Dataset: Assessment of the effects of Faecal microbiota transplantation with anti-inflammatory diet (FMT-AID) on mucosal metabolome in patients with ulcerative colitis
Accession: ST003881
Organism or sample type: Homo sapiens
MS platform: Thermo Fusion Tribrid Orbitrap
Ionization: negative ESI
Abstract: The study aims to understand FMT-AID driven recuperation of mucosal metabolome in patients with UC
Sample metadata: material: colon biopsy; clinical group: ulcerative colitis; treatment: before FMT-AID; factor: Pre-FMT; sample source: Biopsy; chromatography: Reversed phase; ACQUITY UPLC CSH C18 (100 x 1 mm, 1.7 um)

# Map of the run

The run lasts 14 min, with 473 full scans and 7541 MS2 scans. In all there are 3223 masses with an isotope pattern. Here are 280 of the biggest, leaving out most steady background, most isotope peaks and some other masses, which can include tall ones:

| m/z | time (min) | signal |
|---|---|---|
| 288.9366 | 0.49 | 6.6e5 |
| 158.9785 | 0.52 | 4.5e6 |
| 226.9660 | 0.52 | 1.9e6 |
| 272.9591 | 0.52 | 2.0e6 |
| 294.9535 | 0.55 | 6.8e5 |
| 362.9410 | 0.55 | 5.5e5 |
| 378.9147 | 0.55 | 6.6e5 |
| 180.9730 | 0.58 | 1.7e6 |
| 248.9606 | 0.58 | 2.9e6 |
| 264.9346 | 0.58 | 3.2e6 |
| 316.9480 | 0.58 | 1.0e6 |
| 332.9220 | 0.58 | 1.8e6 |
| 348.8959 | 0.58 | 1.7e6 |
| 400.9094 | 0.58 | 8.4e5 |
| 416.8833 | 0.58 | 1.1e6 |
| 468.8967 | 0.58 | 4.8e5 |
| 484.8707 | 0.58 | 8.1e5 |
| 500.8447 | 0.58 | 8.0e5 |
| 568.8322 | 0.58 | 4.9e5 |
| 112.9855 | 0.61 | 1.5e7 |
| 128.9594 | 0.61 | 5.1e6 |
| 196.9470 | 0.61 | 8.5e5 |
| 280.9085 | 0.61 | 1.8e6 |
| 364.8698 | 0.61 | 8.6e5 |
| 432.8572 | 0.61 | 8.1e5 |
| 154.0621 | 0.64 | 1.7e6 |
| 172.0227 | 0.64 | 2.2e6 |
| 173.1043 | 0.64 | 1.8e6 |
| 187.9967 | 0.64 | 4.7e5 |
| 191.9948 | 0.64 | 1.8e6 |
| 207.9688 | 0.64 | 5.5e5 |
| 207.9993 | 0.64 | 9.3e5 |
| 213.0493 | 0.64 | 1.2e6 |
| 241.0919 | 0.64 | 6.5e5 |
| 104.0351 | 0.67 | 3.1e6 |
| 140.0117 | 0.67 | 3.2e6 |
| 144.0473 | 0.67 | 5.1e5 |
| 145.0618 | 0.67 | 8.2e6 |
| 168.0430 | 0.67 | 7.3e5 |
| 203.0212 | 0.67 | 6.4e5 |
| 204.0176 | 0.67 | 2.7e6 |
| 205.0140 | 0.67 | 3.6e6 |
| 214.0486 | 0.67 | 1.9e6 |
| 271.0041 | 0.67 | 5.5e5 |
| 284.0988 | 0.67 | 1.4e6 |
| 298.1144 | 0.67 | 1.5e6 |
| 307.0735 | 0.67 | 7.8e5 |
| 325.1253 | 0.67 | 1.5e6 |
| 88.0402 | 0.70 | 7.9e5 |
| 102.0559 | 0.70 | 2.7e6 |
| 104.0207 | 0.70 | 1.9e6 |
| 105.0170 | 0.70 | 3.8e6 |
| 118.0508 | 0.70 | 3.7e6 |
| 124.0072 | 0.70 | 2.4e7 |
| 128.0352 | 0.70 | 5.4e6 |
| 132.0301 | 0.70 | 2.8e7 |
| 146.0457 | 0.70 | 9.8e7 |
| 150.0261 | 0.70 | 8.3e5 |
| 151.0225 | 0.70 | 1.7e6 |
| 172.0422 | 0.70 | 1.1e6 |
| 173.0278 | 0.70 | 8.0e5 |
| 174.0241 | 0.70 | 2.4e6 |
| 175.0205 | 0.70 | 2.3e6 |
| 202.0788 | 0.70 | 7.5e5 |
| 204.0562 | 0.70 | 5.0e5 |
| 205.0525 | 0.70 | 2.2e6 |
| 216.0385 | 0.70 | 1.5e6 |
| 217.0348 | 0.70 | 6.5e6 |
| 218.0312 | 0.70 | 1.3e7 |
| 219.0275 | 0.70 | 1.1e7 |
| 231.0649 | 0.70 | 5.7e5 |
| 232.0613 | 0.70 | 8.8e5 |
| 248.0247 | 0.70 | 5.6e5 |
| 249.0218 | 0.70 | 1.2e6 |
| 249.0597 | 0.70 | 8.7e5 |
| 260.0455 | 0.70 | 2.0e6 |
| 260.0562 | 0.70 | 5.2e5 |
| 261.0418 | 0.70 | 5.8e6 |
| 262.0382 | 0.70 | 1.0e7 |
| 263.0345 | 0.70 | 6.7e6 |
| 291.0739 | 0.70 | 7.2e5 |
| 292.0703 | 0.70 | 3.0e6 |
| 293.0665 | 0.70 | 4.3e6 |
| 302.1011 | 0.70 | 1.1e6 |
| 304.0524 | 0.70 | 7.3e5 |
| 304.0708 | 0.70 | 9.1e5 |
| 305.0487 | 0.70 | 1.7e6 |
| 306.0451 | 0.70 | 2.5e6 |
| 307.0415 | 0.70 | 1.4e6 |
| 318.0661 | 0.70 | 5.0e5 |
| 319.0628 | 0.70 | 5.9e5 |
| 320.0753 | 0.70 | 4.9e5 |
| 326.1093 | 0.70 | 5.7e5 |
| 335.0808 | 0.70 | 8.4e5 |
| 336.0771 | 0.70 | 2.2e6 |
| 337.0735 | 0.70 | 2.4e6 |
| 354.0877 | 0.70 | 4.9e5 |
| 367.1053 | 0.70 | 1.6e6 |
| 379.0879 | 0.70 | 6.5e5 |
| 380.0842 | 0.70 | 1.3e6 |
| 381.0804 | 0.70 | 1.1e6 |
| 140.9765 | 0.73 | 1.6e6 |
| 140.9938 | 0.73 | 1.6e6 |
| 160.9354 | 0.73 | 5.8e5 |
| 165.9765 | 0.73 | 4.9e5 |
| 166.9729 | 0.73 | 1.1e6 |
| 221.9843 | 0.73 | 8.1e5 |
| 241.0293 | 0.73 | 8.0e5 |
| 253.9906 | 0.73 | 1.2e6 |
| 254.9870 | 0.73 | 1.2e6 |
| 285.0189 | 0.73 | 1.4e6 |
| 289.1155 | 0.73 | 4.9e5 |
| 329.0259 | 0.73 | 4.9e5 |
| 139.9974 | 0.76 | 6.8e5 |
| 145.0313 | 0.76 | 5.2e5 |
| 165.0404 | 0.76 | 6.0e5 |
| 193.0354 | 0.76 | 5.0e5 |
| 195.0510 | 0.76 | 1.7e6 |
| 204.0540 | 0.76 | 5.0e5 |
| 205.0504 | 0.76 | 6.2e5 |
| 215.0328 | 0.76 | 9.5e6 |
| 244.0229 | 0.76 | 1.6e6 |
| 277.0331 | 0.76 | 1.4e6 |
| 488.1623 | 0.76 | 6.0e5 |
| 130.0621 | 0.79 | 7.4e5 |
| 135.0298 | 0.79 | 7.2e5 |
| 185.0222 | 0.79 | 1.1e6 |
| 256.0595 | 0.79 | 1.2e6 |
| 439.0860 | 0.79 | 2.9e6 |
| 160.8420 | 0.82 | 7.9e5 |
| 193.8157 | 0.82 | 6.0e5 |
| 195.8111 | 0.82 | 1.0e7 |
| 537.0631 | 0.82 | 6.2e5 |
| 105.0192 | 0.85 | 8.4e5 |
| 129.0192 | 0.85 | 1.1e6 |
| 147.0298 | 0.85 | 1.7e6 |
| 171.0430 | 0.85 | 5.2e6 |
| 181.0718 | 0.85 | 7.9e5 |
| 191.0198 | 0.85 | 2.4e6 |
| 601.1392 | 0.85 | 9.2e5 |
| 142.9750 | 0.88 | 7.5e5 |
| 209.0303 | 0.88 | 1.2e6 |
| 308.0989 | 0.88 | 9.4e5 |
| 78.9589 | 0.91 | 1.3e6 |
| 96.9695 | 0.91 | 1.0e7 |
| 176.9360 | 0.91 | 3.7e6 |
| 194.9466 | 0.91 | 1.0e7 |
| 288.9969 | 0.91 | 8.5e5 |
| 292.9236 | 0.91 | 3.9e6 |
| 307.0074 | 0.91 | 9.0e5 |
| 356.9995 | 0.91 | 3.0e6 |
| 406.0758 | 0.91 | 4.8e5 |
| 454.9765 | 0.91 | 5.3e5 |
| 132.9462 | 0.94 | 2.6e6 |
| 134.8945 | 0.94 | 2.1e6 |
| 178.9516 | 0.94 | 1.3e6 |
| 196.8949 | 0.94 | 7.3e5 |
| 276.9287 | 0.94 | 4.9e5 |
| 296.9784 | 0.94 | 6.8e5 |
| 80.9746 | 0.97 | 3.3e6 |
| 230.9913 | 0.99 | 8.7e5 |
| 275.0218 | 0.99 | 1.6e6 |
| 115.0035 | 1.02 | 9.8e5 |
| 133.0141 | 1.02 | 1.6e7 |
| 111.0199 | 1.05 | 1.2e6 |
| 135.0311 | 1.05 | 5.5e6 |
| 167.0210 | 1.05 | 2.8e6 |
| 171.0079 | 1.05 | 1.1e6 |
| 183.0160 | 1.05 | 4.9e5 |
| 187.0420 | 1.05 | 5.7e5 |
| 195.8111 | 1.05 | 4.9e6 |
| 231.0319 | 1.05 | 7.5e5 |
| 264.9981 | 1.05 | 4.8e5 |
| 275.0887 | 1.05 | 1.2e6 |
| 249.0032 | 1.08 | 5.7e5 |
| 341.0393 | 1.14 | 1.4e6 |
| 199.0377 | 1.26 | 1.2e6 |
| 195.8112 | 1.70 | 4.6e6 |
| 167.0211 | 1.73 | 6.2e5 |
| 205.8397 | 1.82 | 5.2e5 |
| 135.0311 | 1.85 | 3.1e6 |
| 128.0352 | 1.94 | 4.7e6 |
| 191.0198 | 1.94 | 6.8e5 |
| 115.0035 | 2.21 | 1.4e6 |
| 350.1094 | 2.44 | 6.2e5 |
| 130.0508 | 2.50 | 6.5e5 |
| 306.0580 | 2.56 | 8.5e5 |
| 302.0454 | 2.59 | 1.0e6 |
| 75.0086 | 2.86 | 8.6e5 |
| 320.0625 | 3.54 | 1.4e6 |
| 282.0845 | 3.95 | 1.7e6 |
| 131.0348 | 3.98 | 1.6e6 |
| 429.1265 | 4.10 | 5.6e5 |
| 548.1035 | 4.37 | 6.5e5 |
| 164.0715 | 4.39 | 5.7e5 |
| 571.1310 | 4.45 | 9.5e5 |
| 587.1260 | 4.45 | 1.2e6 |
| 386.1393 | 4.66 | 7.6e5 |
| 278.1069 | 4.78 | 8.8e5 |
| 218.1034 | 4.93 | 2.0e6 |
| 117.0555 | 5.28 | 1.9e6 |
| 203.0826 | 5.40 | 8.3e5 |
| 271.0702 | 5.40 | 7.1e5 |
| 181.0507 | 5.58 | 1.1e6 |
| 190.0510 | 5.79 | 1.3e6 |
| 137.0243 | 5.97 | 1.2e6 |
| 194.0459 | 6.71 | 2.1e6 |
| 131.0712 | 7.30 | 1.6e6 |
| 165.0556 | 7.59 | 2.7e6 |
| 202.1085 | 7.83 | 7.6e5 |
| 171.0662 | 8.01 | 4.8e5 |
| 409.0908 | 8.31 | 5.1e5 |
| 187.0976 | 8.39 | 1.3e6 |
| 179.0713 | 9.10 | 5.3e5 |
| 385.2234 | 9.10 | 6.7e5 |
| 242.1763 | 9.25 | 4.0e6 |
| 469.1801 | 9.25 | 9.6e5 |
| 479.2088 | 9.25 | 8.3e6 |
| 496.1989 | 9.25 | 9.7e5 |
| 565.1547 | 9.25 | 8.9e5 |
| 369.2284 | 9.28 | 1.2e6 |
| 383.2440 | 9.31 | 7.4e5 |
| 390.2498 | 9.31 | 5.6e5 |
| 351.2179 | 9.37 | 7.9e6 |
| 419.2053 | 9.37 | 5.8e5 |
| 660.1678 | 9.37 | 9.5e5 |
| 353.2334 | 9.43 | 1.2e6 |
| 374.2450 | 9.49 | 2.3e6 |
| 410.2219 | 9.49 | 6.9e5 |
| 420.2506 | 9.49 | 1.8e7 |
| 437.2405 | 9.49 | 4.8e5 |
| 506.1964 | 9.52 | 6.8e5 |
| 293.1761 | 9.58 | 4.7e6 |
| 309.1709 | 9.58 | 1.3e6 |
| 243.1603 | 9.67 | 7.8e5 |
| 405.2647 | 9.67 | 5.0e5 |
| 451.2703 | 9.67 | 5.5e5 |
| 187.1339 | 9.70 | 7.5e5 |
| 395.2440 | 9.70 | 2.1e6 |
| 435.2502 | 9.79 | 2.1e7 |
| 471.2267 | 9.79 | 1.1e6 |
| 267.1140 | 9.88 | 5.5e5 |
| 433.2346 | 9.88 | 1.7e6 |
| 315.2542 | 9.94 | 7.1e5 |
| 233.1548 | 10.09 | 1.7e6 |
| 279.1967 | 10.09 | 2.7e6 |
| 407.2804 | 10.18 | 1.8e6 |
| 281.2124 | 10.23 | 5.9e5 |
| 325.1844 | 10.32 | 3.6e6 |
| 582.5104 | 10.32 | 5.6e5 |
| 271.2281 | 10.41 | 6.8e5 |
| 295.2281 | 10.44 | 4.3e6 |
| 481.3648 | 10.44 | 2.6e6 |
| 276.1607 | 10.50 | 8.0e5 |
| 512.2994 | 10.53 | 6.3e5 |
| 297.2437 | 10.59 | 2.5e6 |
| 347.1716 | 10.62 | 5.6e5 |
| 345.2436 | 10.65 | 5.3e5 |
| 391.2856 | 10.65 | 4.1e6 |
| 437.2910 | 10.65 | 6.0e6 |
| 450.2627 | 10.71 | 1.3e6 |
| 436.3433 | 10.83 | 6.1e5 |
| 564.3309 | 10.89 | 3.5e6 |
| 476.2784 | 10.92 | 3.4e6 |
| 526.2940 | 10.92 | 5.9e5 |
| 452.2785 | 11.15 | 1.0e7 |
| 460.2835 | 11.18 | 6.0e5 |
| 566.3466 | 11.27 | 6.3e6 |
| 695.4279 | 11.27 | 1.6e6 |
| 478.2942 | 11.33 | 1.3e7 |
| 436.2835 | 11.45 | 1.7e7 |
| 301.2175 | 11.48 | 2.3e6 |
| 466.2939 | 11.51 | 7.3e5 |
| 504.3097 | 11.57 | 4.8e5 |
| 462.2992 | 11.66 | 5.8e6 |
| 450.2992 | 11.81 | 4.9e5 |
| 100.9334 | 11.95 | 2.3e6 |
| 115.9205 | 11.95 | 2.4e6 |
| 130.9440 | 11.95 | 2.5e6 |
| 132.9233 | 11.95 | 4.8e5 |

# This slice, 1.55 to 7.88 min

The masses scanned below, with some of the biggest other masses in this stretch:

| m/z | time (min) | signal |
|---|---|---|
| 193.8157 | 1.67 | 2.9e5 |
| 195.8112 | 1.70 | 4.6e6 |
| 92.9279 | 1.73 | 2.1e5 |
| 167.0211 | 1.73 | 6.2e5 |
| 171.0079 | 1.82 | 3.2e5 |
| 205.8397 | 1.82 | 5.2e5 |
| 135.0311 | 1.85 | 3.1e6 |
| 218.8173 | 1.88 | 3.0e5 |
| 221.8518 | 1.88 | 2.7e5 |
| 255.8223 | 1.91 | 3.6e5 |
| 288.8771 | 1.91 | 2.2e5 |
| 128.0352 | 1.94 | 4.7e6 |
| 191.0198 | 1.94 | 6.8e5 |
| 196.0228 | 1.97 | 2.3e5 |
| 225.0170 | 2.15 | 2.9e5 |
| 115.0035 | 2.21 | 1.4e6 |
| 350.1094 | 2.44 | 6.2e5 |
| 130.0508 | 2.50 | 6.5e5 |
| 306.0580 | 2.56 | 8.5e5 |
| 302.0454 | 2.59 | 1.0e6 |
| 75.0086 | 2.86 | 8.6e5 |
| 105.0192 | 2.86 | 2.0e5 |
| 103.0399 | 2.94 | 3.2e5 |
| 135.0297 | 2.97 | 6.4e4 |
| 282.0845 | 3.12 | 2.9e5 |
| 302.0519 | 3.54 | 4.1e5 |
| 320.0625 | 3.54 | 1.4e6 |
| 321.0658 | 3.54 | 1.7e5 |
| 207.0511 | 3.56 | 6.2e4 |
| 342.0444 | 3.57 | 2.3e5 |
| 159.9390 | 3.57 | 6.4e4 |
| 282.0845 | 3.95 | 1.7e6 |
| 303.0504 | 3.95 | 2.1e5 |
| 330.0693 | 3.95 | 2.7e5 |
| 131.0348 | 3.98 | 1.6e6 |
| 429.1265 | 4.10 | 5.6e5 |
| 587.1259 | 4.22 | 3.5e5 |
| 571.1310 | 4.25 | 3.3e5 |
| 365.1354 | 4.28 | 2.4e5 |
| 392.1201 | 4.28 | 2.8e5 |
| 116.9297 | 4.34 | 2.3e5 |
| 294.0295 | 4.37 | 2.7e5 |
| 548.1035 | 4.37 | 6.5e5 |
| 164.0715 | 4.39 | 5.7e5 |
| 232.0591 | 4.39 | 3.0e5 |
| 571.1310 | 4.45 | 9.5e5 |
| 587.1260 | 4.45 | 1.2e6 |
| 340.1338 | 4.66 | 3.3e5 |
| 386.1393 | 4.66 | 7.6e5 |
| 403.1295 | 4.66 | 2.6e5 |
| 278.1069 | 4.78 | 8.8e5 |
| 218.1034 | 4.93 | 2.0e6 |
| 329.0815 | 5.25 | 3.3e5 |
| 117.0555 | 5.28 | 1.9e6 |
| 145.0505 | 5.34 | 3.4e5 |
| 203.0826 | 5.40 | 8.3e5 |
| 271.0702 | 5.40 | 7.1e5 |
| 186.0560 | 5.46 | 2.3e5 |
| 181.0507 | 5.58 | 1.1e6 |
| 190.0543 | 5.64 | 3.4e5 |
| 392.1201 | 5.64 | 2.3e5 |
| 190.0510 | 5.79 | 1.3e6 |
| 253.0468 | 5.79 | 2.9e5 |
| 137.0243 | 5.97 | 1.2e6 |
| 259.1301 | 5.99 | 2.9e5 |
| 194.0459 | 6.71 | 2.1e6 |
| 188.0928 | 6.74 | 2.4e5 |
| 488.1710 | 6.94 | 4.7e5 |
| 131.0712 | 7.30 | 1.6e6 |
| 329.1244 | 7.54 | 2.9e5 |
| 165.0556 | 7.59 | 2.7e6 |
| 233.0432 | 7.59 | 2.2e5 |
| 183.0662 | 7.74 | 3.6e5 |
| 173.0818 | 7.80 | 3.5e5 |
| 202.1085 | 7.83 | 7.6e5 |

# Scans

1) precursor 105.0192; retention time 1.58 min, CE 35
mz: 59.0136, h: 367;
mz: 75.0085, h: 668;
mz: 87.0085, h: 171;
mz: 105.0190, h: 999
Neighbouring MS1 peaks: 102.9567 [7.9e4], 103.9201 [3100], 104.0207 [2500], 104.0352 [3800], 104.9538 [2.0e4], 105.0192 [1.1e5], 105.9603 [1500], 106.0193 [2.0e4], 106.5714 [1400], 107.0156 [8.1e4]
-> The ion is C3H5O4-.
Peaks: 59.0136 = C2H3O2- (loss of CH2O2); 75.0085 = C2H3O3- (loss of CH2O); 87.0085 = C3H3O3- (loss of H2O); 105.0190 = C3H5O4- precursor

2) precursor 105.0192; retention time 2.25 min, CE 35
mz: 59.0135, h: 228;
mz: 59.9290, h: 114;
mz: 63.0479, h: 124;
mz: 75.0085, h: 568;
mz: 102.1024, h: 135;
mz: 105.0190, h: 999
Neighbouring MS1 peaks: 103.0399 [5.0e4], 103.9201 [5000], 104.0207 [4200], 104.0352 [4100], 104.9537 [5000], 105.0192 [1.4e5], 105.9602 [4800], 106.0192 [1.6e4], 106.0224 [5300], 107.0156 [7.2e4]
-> The ion is C3H5O4-.
Peaks: 59.0135 = C2H3O2- (loss of CH2O2); 75.0085 = C2H3O3- (loss of CH2O); 105.0190 = C3H5O4- precursor

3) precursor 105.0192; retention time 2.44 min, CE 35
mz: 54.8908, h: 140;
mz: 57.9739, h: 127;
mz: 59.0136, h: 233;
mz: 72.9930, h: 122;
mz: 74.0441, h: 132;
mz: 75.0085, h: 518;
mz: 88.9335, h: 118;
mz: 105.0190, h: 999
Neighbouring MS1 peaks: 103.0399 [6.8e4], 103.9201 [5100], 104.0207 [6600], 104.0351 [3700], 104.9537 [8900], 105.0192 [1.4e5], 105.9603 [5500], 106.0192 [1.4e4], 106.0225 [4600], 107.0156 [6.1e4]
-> The ion is C3H5O4-.
Peaks: 59.0136 = C2H3O2- (loss of CH2O2); 72.9930 = C2HO3- (loss of CH4O); 75.0085 = C2H3O3- (loss of CH2O); 105.0190 = C3H5O4- precursor

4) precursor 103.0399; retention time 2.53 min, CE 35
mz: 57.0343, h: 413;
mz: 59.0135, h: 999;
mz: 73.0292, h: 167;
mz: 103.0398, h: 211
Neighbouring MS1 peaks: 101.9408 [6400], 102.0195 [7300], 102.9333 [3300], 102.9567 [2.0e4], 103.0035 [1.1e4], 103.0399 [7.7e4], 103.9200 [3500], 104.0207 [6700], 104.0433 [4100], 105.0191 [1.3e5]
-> The ion is C4H7O3-. Class: Organooxygen compounds.
Peaks: 57.0343 = C3H5O- (loss of CH2O2); 59.0135 = C2H3O2- (loss of C2H4O); 73.0292 = C3H5O2- (loss of CH2O); 103.0398 = C4H7O3- precursor

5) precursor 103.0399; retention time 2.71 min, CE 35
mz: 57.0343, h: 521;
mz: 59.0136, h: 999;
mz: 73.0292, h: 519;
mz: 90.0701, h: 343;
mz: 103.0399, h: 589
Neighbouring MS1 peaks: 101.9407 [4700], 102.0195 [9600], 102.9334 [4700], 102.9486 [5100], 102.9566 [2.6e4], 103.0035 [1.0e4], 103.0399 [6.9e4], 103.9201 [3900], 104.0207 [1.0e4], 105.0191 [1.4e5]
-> The ion is C4H7O3-. Class: Organooxygen compounds.
Peaks: 57.0343 = C3H5O- (loss of CH2O2); 59.0136 = C2H3O2- (loss of C2H4O); 73.0292 = C3H5O2- (loss of CH2O); 103.0399 = C4H7O3- precursor

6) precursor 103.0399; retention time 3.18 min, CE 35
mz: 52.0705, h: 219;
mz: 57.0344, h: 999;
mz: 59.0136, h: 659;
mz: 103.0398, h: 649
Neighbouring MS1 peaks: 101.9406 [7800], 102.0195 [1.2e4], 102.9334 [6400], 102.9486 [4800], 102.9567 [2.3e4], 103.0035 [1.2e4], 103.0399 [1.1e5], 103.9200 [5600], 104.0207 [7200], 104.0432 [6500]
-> The ion is C4H7O3-.
Peaks: 57.0344 = C3H5O- (loss of CH2O2); 59.0136 = C2H3O2- (loss of C2H4O); 103.0398 = C4H7O3- precursor

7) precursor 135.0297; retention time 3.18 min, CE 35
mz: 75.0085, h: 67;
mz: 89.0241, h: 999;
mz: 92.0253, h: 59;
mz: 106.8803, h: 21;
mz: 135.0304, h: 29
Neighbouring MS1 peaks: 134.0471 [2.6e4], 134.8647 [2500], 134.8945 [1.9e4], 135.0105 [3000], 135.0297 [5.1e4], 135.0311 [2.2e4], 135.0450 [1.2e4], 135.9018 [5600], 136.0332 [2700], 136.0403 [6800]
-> The ion is C4H7O5-.
Peaks: 75.0085 = C2H3O3- (loss of C2H4O2); 89.0241 = C3H5O3- (loss of CH2O2); 135.0304 = C4H7O5- precursor

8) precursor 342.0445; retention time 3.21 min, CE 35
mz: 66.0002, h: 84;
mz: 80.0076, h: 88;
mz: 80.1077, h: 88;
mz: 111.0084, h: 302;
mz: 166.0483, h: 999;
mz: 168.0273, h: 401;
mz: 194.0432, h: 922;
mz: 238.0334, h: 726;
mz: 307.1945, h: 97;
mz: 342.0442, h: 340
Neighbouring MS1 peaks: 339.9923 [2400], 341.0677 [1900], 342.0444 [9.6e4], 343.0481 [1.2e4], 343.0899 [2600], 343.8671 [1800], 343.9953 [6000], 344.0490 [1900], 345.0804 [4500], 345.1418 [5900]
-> Ion C11H13NNaO10-, likely [M+Na-2H]- of C11H15NO10; structure open. Class: Carboxylic acids and derivatives. Another ion of the same compound would help confirm this.
Peaks: 111.0084 = C5H3O3-; 166.0483 = C6H9NNaO3-; 168.0273 = C5H7NNaO4-; 194.0432 = C7H9NNaO4-; 238.0334 = C8H9NNaO6-; 342.0442 = C11H13NNaO10- precursor

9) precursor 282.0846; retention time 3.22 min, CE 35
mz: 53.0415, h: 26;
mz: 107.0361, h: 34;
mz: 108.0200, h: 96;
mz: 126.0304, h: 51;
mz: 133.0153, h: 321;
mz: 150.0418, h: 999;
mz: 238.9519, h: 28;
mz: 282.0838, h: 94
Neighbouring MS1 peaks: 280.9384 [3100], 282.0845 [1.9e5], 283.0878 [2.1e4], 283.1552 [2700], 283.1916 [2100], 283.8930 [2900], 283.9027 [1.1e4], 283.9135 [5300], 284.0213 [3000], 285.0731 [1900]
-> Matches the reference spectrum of Guanosine. Formula C10H13N5O5, ion [M-H]-, structure N=c1nc(O)c2ncn(C3OC(CO)C(O)C3O)c2[nH]1. Compound class: Nucleosides, nucleotides, and analogues / Purine nucleosides.
Peaks: 107.0361 = C4H3N4-; 108.0200 = C4H2N3O-; 126.0304 = C4H4N3O2-; 150.0418 = C5H4N5O- (piece *n1cnc2c(O)nc(=N)[nH]c21); 282.0838 = C10H12N5O5- precursor

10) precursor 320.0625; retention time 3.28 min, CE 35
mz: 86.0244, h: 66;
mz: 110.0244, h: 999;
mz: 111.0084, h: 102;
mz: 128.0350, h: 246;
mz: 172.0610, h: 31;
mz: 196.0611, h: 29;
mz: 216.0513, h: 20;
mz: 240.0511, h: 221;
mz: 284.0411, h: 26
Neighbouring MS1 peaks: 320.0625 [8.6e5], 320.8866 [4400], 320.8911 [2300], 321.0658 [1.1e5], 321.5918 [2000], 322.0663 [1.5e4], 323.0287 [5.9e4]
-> Comes out with scan 8, and together they fit one molecule, C11H15NO10, as [M+Na-2H]- there and [M-H]- here. So this ion is probably C11H14NO10-.
Structure candidates for C11H15NO10 [M-H]-, most likely first: O=C(O)CCC(NC(=O)CC(O)(CC(=O)O)C(=O)O)C(=O)O: 47%; O=C(O)CCC(NC(=O)C(O)(CC(=O)O)CC(=O)O)C(=O)O: 30%; something else: 23%
Peaks: 86.0244 = C3H4NO2-; 110.0244 = C5H4NO2-; 111.0084 = C5H3O3-; 128.0350 = C5H6NO3-; 240.0511 = C10H10NO6- (loss of CH4O4)

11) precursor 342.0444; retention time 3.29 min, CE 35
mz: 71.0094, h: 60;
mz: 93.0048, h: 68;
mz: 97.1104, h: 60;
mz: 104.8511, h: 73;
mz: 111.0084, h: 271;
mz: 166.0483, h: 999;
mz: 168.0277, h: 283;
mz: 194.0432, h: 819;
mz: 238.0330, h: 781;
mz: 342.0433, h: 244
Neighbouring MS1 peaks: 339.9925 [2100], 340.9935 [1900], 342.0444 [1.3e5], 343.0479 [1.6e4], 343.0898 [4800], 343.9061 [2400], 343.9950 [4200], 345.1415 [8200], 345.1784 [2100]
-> Ion C11H13NNaO10-, likely [M+Na-2H]- of C11H15NO10; structure open. Class: Carboxylic acids and derivatives. Another ion of the same compound would help confirm this.
Peaks: 111.0084 = C5H3O3-; 166.0483 = C6H9NNaO3-; 168.0277 = C5H7NNaO4-; 194.0432 = C7H9NNaO4-; 238.0330 = C8H9NNaO6-; 342.0433 = C11H13NNaO10- precursor

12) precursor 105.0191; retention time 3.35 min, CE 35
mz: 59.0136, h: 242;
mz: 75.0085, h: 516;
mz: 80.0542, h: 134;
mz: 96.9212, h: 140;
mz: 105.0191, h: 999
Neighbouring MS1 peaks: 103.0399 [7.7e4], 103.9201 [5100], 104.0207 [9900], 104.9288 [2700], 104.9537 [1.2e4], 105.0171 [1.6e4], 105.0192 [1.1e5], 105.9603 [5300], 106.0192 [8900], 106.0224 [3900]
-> The ion is C3H5O4-.
Peaks: 59.0136 = C2H3O2- (loss of CH2O2); 75.0085 = C2H3O3- (loss of CH2O); 105.0191 = C3H5O4- precursor

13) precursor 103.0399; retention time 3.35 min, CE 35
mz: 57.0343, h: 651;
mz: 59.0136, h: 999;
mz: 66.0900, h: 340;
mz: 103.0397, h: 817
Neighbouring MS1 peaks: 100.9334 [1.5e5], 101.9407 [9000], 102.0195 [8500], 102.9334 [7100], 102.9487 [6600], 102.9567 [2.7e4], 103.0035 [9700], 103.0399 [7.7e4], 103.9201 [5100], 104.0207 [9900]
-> The ion is C4H7O3-.
Peaks: 57.0343 = C3H5O- (loss of CH2O2); 59.0136 = C2H3O2- (loss of C2H4O); 103.0397 = C4H7O3- precursor

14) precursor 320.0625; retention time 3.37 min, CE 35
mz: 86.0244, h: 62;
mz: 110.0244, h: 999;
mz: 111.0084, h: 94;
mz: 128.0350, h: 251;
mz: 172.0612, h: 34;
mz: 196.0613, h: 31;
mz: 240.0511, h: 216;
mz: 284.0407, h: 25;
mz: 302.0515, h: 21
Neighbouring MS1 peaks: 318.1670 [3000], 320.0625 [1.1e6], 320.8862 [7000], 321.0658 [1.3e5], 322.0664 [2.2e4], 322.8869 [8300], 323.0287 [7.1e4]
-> Comes out with scan 8, and together they fit one molecule, C11H15NO10, as [M+Na-2H]- there and [M-H]- here. So this ion is probably C11H14NO10-.
Structure candidates for C11H15NO10 [M-H]-, most likely first: O=C(O)CCC(NC(=O)CC(O)(CC(=O)O)C(=O)O)C(=O)O: 47%; O=C(O)CCC(NC(=O)C(O)(CC(=O)O)CC(=O)O)C(=O)O: 30%; something else: 23%
Peaks: 86.0244 = C3H4NO2-; 110.0244 = C5H4NO2-; 111.0084 = C5H3O3-; 128.0350 = C5H6NO3-; 240.0511 = C10H10NO6- (loss of CH4O4)

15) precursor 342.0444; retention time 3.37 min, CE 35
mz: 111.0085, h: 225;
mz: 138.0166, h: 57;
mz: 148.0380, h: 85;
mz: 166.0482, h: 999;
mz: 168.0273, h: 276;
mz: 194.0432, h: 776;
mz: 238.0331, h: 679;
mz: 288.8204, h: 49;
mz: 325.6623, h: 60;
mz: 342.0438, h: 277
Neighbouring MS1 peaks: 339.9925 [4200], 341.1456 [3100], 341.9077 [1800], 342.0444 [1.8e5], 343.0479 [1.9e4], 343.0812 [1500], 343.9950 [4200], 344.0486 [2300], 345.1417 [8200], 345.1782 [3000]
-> Ion C11H13NNaO10-, likely [M+Na-2H]- of C11H15NO10; structure open. Class: Carboxylic acids and derivatives. Another ion of the same compound would help confirm this.
Peaks: 111.0085 = C5H3O3-; 138.0166 = C4H5NNaO3-; 148.0380 = C6H7NNaO2-; 166.0482 = C6H9NNaO3-; 168.0273 = C5H7NNaO4-; 194.0432 = C7H9NNaO4-; 238.0331 = C8H9NNaO6-; 342.0438 = C11H13NNaO10- precursor

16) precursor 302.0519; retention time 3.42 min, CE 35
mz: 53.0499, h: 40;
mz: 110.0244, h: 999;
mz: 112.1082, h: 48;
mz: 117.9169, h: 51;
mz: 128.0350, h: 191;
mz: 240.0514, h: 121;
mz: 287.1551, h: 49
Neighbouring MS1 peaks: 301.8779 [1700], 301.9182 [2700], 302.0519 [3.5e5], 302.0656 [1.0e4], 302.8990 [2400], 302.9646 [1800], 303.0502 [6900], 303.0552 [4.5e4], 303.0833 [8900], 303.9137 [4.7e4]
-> Ion C11H12NO9-, likely [M-H]- of C11H13NO9; structure open. Class: Carboxylic acids and derivatives.
Structure candidates for C11H13NO9 [M-H]-, most likely first: O=C(O)CCC(C(=O)O)N1C(=O)CC(O)(CC(=O)O)C1=O: 12%; O=C(O)C=C(CC(=O)NC(CCC(=O)O)C(=O)O)C(=O)O (in silico): 11%; something else: 77%
Peaks: 110.0244 = C5H4NO2-; 128.0350 = C5H6NO3-; 240.0514 = C10H10NO6- (loss of CH2O3)

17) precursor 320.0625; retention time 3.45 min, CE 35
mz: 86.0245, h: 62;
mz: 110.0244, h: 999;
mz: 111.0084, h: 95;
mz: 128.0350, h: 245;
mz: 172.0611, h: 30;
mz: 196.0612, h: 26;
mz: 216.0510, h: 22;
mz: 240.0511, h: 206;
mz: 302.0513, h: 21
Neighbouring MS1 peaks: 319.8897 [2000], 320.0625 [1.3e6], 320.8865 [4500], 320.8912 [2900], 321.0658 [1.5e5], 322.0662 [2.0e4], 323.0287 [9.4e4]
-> This mass peaks at the same time as that of scan 8, and the two masses fit one molecule, C11H15NO10, as [M+Na-2H]- there and [M-H]- here. That would make the ion C11H14NO10-.
Structure candidates for C11H15NO10 [M-H]-, most likely first: O=C(O)CCC(NC(=O)CC(O)(CC(=O)O)C(=O)O)C(=O)O: 47%; O=C(O)CCC(NC(=O)C(O)(CC(=O)O)CC(=O)O)C(=O)O: 30%; something else: 23%
Peaks: 86.0245 = C3H4NO2-; 110.0244 = C5H4NO2-; 111.0084 = C5H3O3-; 128.0350 = C5H6NO3-; 240.0511 = C10H10NO6- (loss of CH4O4)

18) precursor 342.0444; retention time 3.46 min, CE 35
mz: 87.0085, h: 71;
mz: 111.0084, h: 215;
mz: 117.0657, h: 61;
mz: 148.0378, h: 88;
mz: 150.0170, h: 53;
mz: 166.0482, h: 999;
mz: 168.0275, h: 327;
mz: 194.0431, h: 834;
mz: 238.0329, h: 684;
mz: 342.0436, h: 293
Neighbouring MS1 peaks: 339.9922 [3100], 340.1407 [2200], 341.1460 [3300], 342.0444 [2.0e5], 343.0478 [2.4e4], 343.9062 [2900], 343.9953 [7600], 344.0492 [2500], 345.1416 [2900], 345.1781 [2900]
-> Ion C11H13NNaO10-, likely [M+Na-2H]- of C11H15NO10; structure open. Class: Carboxylic acids and derivatives. Another ion of the same compound would help confirm this.
Peaks: 87.0085 = C3H3O3-; 111.0084 = C5H3O3-; 148.0378 = C6H7NNaO2-; 150.0170 = C5H5NNaO3-; 166.0482 = C6H9NNaO3-; 168.0275 = C5H7NNaO4-; 194.0431 = C7H9NNaO4-; 238.0329 = C8H9NNaO6-; 342.0436 = C11H13NNaO10- precursor

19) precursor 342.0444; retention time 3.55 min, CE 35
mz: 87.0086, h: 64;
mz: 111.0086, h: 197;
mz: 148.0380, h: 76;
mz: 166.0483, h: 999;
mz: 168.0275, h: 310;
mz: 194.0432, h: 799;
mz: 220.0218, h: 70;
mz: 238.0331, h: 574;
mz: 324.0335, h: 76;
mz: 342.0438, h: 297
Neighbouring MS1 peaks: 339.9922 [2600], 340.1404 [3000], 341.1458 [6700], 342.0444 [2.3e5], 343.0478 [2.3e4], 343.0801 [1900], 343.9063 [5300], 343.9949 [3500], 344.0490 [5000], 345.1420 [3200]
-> Ion C11H13NNaO10-, likely [M+Na-2H]- of C11H15NO10; structure open. Class: Carboxylic acids and derivatives. Another ion of the same compound would help confirm this.
Peaks: 87.0086 = C3H3O3-; 111.0086 = C5H3O3-; 148.0380 = C6H7NNaO2-; 166.0483 = C6H9NNaO3-; 168.0275 = C5H7NNaO4-; 194.0432 = C7H9NNaO4-; 220.0218 = C8H7NNaO5-; 238.0331 = C8H9NNaO6-; 324.0335 = C11H11NNaO9- (loss of H2O); 342.0438 = C11H13NNaO10- precursor

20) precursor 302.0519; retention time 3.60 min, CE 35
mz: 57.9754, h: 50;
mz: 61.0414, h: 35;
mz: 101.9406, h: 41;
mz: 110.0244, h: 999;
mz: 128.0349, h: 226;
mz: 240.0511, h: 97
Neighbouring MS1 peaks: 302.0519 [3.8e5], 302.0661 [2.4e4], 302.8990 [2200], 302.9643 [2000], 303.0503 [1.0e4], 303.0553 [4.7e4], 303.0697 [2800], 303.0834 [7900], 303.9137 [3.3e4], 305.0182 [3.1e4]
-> Ion C11H12NO9-, likely [M-H]- of C11H13NO9; structure open. Class: Carboxylic acids and derivatives.
Structure candidates for C11H13NO9 [M-H]-, most likely first: O=C(O)CCC(C(=O)O)N1C(=O)CC(O)(CC(=O)O)C1=O: 12%; O=C(O)C=C(CC(=O)NC(CCC(=O)O)C(=O)O)C(=O)O (in silico): 11%; something else: 77%
Peaks: 110.0244 = C5H4NO2-; 128.0349 = C5H6NO3-; 240.0511 = C10H10NO6- (loss of CH2O3)

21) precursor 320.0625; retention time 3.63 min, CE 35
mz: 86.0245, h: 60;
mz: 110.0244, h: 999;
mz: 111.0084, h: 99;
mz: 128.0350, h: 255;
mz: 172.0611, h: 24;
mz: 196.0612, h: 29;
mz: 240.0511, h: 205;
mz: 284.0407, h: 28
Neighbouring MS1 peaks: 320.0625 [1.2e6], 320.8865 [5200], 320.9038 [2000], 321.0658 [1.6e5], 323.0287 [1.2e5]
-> This mass peaks at the same time as that of scan 8, and the two masses fit one molecule, C11H15NO10, as [M+Na-2H]- there and [M-H]- here. That would make the ion C11H14NO10-.
Structure candidates for C11H15NO10 [M-H]-, most likely first: O=C(O)CCC(NC(=O)CC(O)(CC(=O)O)C(=O)O)C(=O)O: 47%; O=C(O)CCC(NC(=O)C(O)(CC(=O)O)CC(=O)O)C(=O)O: 30%; something else: 23%
Peaks: 86.0245 = C3H4NO2-; 110.0244 = C5H4NO2-; 111.0084 = C5H3O3-; 128.0350 = C5H6NO3-; 240.0511 = C10H10NO6- (loss of CH4O4)

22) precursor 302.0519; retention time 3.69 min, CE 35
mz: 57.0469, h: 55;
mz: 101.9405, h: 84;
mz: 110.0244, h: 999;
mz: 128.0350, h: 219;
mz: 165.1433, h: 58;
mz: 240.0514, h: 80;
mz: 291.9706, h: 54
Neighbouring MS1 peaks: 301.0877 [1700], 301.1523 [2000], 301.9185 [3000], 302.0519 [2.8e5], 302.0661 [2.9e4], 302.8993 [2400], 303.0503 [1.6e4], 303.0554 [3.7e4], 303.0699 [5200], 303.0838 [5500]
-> Ion C11H12NO9-, likely [M-H]- of C11H13NO9; structure open. Class: Carboxylic acids and derivatives.
Structure candidates for C11H13NO9 [M-H]-, most likely first: O=C(O)CCC(C(=O)O)N1C(=O)CC(O)(CC(=O)O)C1=O: 12%; O=C(O)C=C(CC(=O)NC(CCC(=O)O)C(=O)O)C(=O)O (in silico): 11%; something else: 77%
Peaks: 110.0244 = C5H4NO2-; 128.0350 = C5H6NO3-; 240.0514 = C10H10NO6- (loss of CH2O3)

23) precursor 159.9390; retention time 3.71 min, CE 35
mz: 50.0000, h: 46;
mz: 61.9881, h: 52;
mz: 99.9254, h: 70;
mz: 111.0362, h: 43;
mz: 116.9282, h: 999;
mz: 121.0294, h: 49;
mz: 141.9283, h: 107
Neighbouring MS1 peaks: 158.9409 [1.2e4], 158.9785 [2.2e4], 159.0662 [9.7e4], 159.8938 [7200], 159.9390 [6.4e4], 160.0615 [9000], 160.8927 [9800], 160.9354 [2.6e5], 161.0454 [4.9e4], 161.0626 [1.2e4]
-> Likely inorganic or metal-containing ion.

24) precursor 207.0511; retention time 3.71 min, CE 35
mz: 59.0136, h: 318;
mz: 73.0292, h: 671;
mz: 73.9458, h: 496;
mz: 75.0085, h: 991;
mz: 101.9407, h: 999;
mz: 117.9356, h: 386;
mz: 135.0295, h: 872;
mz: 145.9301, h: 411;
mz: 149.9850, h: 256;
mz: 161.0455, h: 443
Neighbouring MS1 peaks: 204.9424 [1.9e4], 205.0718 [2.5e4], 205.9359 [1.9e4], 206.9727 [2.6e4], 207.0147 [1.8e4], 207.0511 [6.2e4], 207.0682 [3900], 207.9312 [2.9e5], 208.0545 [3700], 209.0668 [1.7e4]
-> The ion is C7H11O7-. This scan alone may not settle the call. Much of the strong signal is not assigned to this ion.

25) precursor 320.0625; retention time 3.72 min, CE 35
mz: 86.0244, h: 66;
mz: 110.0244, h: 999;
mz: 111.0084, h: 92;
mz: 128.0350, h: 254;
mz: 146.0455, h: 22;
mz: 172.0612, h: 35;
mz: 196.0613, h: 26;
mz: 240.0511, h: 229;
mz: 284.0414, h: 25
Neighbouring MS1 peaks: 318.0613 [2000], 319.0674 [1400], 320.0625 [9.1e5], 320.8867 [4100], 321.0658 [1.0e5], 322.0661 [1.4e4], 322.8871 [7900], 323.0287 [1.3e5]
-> This mass peaks at the same time as that of scan 8, and the two masses fit one molecule, C11H15NO10, as [M+Na-2H]- there and [M-H]- here. So this ion is probably C11H14NO10-.
Structure candidates for C11H15NO10 [M-H]-, most likely first: O=C(O)CCC(NC(=O)CC(O)(CC(=O)O)C(=O)O)C(=O)O: 47%; O=C(O)CCC(NC(=O)C(O)(CC(=O)O)CC(=O)O)C(=O)O: 30%; something else: 23%
Peaks: 86.0244 = C3H4NO2-; 110.0244 = C5H4NO2-; 111.0084 = C5H3O3-; 128.0350 = C5H6NO3-; 240.0511 = C10H10NO6- (loss of CH4O4)

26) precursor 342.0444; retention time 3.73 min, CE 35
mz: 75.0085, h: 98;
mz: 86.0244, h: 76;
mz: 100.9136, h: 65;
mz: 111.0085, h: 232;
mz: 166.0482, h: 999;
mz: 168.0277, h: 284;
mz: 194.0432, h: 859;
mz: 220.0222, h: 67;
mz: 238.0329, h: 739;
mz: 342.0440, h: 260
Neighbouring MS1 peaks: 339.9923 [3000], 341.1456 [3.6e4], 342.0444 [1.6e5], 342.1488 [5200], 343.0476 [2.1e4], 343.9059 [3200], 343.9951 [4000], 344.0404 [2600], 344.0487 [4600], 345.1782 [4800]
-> Ion C11H13NNaO10-, likely [M+Na-2H]- of C11H15NO10; structure open. Class: Carboxylic acids and derivatives. Another ion of the same compound would help confirm this.
Peaks: 75.0085 = C2H3O3-; 86.0244 = C3H4NO2-; 111.0085 = C5H3O3-; 166.0482 = C6H9NNaO3-; 168.0277 = C5H7NNaO4-; 194.0432 = C7H9NNaO4-; 220.0222 = C8H7NNaO5-; 238.0329 = C8H9NNaO6-; 342.0440 = C11H13NNaO10- precursor

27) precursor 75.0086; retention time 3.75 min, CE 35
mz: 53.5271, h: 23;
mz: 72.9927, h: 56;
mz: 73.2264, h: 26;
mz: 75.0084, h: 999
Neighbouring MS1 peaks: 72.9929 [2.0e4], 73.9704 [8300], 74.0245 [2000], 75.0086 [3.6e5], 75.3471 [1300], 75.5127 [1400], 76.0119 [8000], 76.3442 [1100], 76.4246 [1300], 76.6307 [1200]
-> The ion is C2H3O3-. This scan alone may not settle the call.

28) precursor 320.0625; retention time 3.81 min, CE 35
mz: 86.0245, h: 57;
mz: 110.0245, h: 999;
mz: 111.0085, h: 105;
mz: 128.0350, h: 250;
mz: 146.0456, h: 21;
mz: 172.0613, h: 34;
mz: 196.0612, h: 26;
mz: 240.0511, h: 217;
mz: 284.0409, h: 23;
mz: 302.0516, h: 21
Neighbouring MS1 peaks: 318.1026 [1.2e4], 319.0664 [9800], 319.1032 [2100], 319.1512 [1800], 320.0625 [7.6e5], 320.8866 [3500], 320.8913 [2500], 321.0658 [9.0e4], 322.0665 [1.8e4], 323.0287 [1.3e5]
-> This mass peaks at the same time as that of scan 8, and the two masses fit one molecule, C11H15NO10, as [M+Na-2H]- there and [M-H]- here. So this ion is probably C11H14NO10-.
Structure candidates for C11H15NO10 [M-H]-, most likely first: O=C(O)CCC(NC(=O)CC(O)(CC(=O)O)C(=O)O)C(=O)O: 47%; O=C(O)CCC(NC(=O)C(O)(CC(=O)O)CC(=O)O)C(=O)O: 30%; something else: 23%
Peaks: 86.0245 = C3H4NO2-; 110.0245 = C5H4NO2-; 111.0085 = C5H3O3-; 128.0350 = C5H6NO3-; 240.0511 = C10H10NO6- (loss of CH4O4)

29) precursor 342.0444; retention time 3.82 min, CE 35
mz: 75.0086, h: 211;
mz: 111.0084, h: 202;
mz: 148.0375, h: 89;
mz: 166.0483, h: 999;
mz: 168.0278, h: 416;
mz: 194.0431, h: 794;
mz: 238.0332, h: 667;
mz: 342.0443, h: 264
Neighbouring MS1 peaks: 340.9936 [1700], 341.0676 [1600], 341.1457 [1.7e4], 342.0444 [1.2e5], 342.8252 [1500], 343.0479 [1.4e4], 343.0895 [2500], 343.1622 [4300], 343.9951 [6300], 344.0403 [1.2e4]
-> Ion C11H13NNaO10-, likely [M+Na-2H]- of C11H15NO10; structure open. Class: Carboxylic acids and derivatives. Another ion of the same compound would help confirm this.
Peaks: 75.0086 = C2H3O3-; 111.0084 = C5H3O3-; 148.0375 = C6H7NNaO2-; 166.0483 = C6H9NNaO3-; 168.0278 = C5H7NNaO4-; 194.0431 = C7H9NNaO4-; 238.0332 = C8H9NNaO6-; 342.0443 = C11H13NNaO10- precursor

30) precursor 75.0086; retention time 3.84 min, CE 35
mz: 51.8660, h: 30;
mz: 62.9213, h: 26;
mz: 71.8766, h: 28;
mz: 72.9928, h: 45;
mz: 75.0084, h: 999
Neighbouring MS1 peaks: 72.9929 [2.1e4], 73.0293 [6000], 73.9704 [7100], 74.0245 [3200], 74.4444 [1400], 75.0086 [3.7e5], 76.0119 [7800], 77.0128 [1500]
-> Best ion formula, uncertain: C2H3O3-.

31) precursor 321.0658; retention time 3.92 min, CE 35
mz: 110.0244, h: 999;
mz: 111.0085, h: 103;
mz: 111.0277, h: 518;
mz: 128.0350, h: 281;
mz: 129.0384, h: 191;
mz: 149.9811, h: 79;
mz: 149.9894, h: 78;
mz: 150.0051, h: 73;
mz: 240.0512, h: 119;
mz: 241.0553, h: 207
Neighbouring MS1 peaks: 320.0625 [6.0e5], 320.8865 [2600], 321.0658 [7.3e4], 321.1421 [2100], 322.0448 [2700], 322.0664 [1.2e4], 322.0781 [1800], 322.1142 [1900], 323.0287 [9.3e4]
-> Ion C11H14NO10-, likely [M-H]- of C11H15NO10; structure open. Class: Carboxylic acids and derivatives. The selected precursor is its M+1 isotope peak.

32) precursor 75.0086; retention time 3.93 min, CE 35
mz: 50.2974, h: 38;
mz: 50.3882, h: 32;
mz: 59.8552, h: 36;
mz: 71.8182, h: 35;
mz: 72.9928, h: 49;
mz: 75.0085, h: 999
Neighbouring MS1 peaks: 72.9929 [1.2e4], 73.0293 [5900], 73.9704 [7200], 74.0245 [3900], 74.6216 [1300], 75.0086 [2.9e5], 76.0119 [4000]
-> The ion is C2H3O3-. This scan alone may not settle the call.

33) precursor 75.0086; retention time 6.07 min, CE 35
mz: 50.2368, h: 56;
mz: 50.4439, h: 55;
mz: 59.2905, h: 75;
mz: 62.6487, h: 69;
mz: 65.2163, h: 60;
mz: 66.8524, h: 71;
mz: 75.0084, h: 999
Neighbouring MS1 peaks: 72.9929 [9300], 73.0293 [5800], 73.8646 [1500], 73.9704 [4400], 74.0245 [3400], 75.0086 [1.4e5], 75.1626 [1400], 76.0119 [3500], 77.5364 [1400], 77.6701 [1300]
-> The ion is C2H3O3-. This scan alone may not settle the call.

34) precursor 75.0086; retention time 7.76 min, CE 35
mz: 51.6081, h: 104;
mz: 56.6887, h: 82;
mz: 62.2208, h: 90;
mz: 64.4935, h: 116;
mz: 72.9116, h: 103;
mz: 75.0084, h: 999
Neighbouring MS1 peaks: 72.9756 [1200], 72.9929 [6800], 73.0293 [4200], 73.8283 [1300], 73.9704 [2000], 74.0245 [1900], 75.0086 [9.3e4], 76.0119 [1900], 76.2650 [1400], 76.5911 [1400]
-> The ion is C2H3O3-. This scan alone may not settle the call.

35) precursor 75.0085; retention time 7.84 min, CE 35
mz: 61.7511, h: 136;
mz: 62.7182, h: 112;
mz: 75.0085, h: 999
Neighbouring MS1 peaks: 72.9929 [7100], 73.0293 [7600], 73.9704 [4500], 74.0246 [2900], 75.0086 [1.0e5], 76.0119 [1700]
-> Best ion formula, uncertain: C2H3O3-. Another ion of the same compound would help confirm this.

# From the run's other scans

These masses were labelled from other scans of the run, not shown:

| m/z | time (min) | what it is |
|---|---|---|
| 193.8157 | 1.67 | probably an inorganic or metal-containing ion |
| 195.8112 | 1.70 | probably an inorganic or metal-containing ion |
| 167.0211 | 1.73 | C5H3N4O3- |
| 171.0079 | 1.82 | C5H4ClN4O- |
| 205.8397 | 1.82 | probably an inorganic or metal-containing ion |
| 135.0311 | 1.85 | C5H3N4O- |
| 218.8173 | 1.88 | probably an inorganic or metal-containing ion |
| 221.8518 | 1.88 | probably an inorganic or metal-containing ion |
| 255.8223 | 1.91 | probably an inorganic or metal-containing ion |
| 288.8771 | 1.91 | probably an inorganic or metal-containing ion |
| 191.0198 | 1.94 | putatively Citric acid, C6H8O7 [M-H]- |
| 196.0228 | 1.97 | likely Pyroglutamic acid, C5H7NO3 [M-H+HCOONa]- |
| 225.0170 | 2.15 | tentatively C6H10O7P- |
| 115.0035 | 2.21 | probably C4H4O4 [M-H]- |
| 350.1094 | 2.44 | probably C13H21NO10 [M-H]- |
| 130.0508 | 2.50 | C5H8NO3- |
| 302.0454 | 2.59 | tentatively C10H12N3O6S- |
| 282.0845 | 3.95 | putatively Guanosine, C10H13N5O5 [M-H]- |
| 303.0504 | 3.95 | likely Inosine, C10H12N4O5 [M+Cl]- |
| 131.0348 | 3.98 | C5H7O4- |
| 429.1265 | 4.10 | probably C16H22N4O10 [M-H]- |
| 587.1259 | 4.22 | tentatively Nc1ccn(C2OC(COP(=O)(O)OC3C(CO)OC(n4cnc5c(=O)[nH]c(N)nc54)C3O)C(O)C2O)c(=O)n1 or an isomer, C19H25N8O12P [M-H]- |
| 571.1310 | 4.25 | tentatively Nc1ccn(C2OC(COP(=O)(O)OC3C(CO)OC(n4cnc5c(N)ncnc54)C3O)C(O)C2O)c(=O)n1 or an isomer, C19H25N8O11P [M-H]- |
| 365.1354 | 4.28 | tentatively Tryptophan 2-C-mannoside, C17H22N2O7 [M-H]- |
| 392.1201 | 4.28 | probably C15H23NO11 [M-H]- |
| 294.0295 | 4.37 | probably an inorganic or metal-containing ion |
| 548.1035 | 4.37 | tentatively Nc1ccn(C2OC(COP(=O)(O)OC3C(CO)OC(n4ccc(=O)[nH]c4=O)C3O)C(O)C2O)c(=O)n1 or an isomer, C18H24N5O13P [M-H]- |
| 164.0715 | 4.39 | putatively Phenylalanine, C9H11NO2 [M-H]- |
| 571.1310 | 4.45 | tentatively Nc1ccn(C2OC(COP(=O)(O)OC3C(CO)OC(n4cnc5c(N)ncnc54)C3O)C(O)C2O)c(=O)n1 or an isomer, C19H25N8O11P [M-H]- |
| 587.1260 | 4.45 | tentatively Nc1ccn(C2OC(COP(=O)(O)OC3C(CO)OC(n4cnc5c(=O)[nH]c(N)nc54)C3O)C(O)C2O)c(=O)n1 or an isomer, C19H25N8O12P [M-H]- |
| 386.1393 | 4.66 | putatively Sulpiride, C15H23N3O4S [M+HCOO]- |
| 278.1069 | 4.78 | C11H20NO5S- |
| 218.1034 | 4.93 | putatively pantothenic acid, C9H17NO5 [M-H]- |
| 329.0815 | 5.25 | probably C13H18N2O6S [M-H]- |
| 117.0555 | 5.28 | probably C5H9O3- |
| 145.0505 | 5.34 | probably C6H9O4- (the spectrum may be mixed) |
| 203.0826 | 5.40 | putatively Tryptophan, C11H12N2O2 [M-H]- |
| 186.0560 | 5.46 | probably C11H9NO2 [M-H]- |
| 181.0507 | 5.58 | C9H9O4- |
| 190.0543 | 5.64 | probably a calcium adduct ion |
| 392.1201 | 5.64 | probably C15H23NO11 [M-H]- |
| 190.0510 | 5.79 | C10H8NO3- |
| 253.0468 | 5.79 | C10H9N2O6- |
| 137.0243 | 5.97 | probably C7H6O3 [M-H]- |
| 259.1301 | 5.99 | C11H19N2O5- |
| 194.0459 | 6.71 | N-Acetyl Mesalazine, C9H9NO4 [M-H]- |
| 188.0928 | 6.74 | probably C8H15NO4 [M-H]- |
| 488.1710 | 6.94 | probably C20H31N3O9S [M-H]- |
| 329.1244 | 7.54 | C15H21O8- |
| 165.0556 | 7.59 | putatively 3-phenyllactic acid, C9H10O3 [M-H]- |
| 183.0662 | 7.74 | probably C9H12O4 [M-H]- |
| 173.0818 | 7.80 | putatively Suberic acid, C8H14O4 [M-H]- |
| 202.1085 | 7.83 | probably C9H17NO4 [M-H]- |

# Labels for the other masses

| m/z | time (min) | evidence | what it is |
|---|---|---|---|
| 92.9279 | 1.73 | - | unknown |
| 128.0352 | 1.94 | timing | probably [M-H]- of the molecule that gives 196.0228 (likely Pyroglutamic acid) |
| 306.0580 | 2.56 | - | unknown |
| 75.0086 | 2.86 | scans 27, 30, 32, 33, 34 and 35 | probably C2H3O3- |
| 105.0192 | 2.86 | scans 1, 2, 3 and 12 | C3H5O4- |
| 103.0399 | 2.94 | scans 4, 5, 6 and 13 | C4H7O3- |
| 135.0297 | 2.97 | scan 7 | C4H7O5- |
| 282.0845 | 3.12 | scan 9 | putatively Guanosine, C10H13N5O5 [M-H]- |
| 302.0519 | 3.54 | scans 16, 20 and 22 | probably C11H13NO9 [M-H]- |
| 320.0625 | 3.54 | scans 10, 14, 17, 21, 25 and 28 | probably C11H15NO10 [M-H]- |
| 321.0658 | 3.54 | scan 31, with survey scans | probably an isotope peak of 320.0625 |
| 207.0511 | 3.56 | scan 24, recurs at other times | probably C7H11O7- (the spectrum may be mixed) (perhaps background, or a peak's tail) |
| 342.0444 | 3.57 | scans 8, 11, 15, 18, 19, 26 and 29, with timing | probably [M+Na-2H]- of the molecule that gives 320.0625 (C11H15NO10) |
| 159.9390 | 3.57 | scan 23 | probably an inorganic or metal-containing ion |
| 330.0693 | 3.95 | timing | probably [M+NO3]- of the molecule that gives 303.0504 (likely Inosine) |
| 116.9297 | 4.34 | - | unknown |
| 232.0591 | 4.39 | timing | probably [M-H+HCOONa]- of the molecule that gives 164.0715 (putatively Phenylalanine) |
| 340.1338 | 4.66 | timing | probably [M-H]- of the molecule that gives 386.1393 (putatively Sulpiride) |
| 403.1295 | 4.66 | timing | probably [M+NO3]- of the molecule that gives 386.1393 (putatively Sulpiride) |
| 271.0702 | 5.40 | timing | probably [M-H+HCOONa]- of the molecule that gives 203.0826 (putatively Tryptophan) |
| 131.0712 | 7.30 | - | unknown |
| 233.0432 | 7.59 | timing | probably [M-H+HCOONa]- of the molecule that gives 165.0556 (putatively 3-phenyllactic acid) |

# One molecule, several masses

- At 1.97 min, 2 masses probably come from one molecule, likely Pyroglutamic acid (C5H7NO3): 196.0228 [M-H+HCOONa]- and 128.0352 [M-H]-.
- At 3.54 min, 2 masses probably come from one molecule, C11H15NO10: 320.0625 [M-H]- and 342.0444 [M+Na-2H]-.
- At 3.95 min, 2 masses probably come from one molecule, likely Inosine (C10H12N4O5): 303.0504 [M+Cl]- and 330.0693 [M+NO3]-.
- At 4.39 min, 2 masses probably come from one molecule, putatively Phenylalanine (C9H11NO2): 164.0715 [M-H]- and 232.0591 [M-H+HCOONa]-.
- At 4.66 min, 3 masses probably come from one molecule, putatively Sulpiride (C15H23N3O4S): 386.1393 [M+HCOO]-, 340.1338 [M-H]- and 403.1295 [M+NO3]-.
- At 5.40 min, 2 masses probably come from one molecule, putatively Tryptophan (C11H12N2O2): 203.0826 [M-H]- and 271.0702 [M-H+HCOONa]-.
- At 7.59 min, 2 masses probably come from one molecule, putatively 3-phenyllactic acid (C9H10O3): 165.0556 [M-H]- and 233.0432 [M-H+HCOONa]-.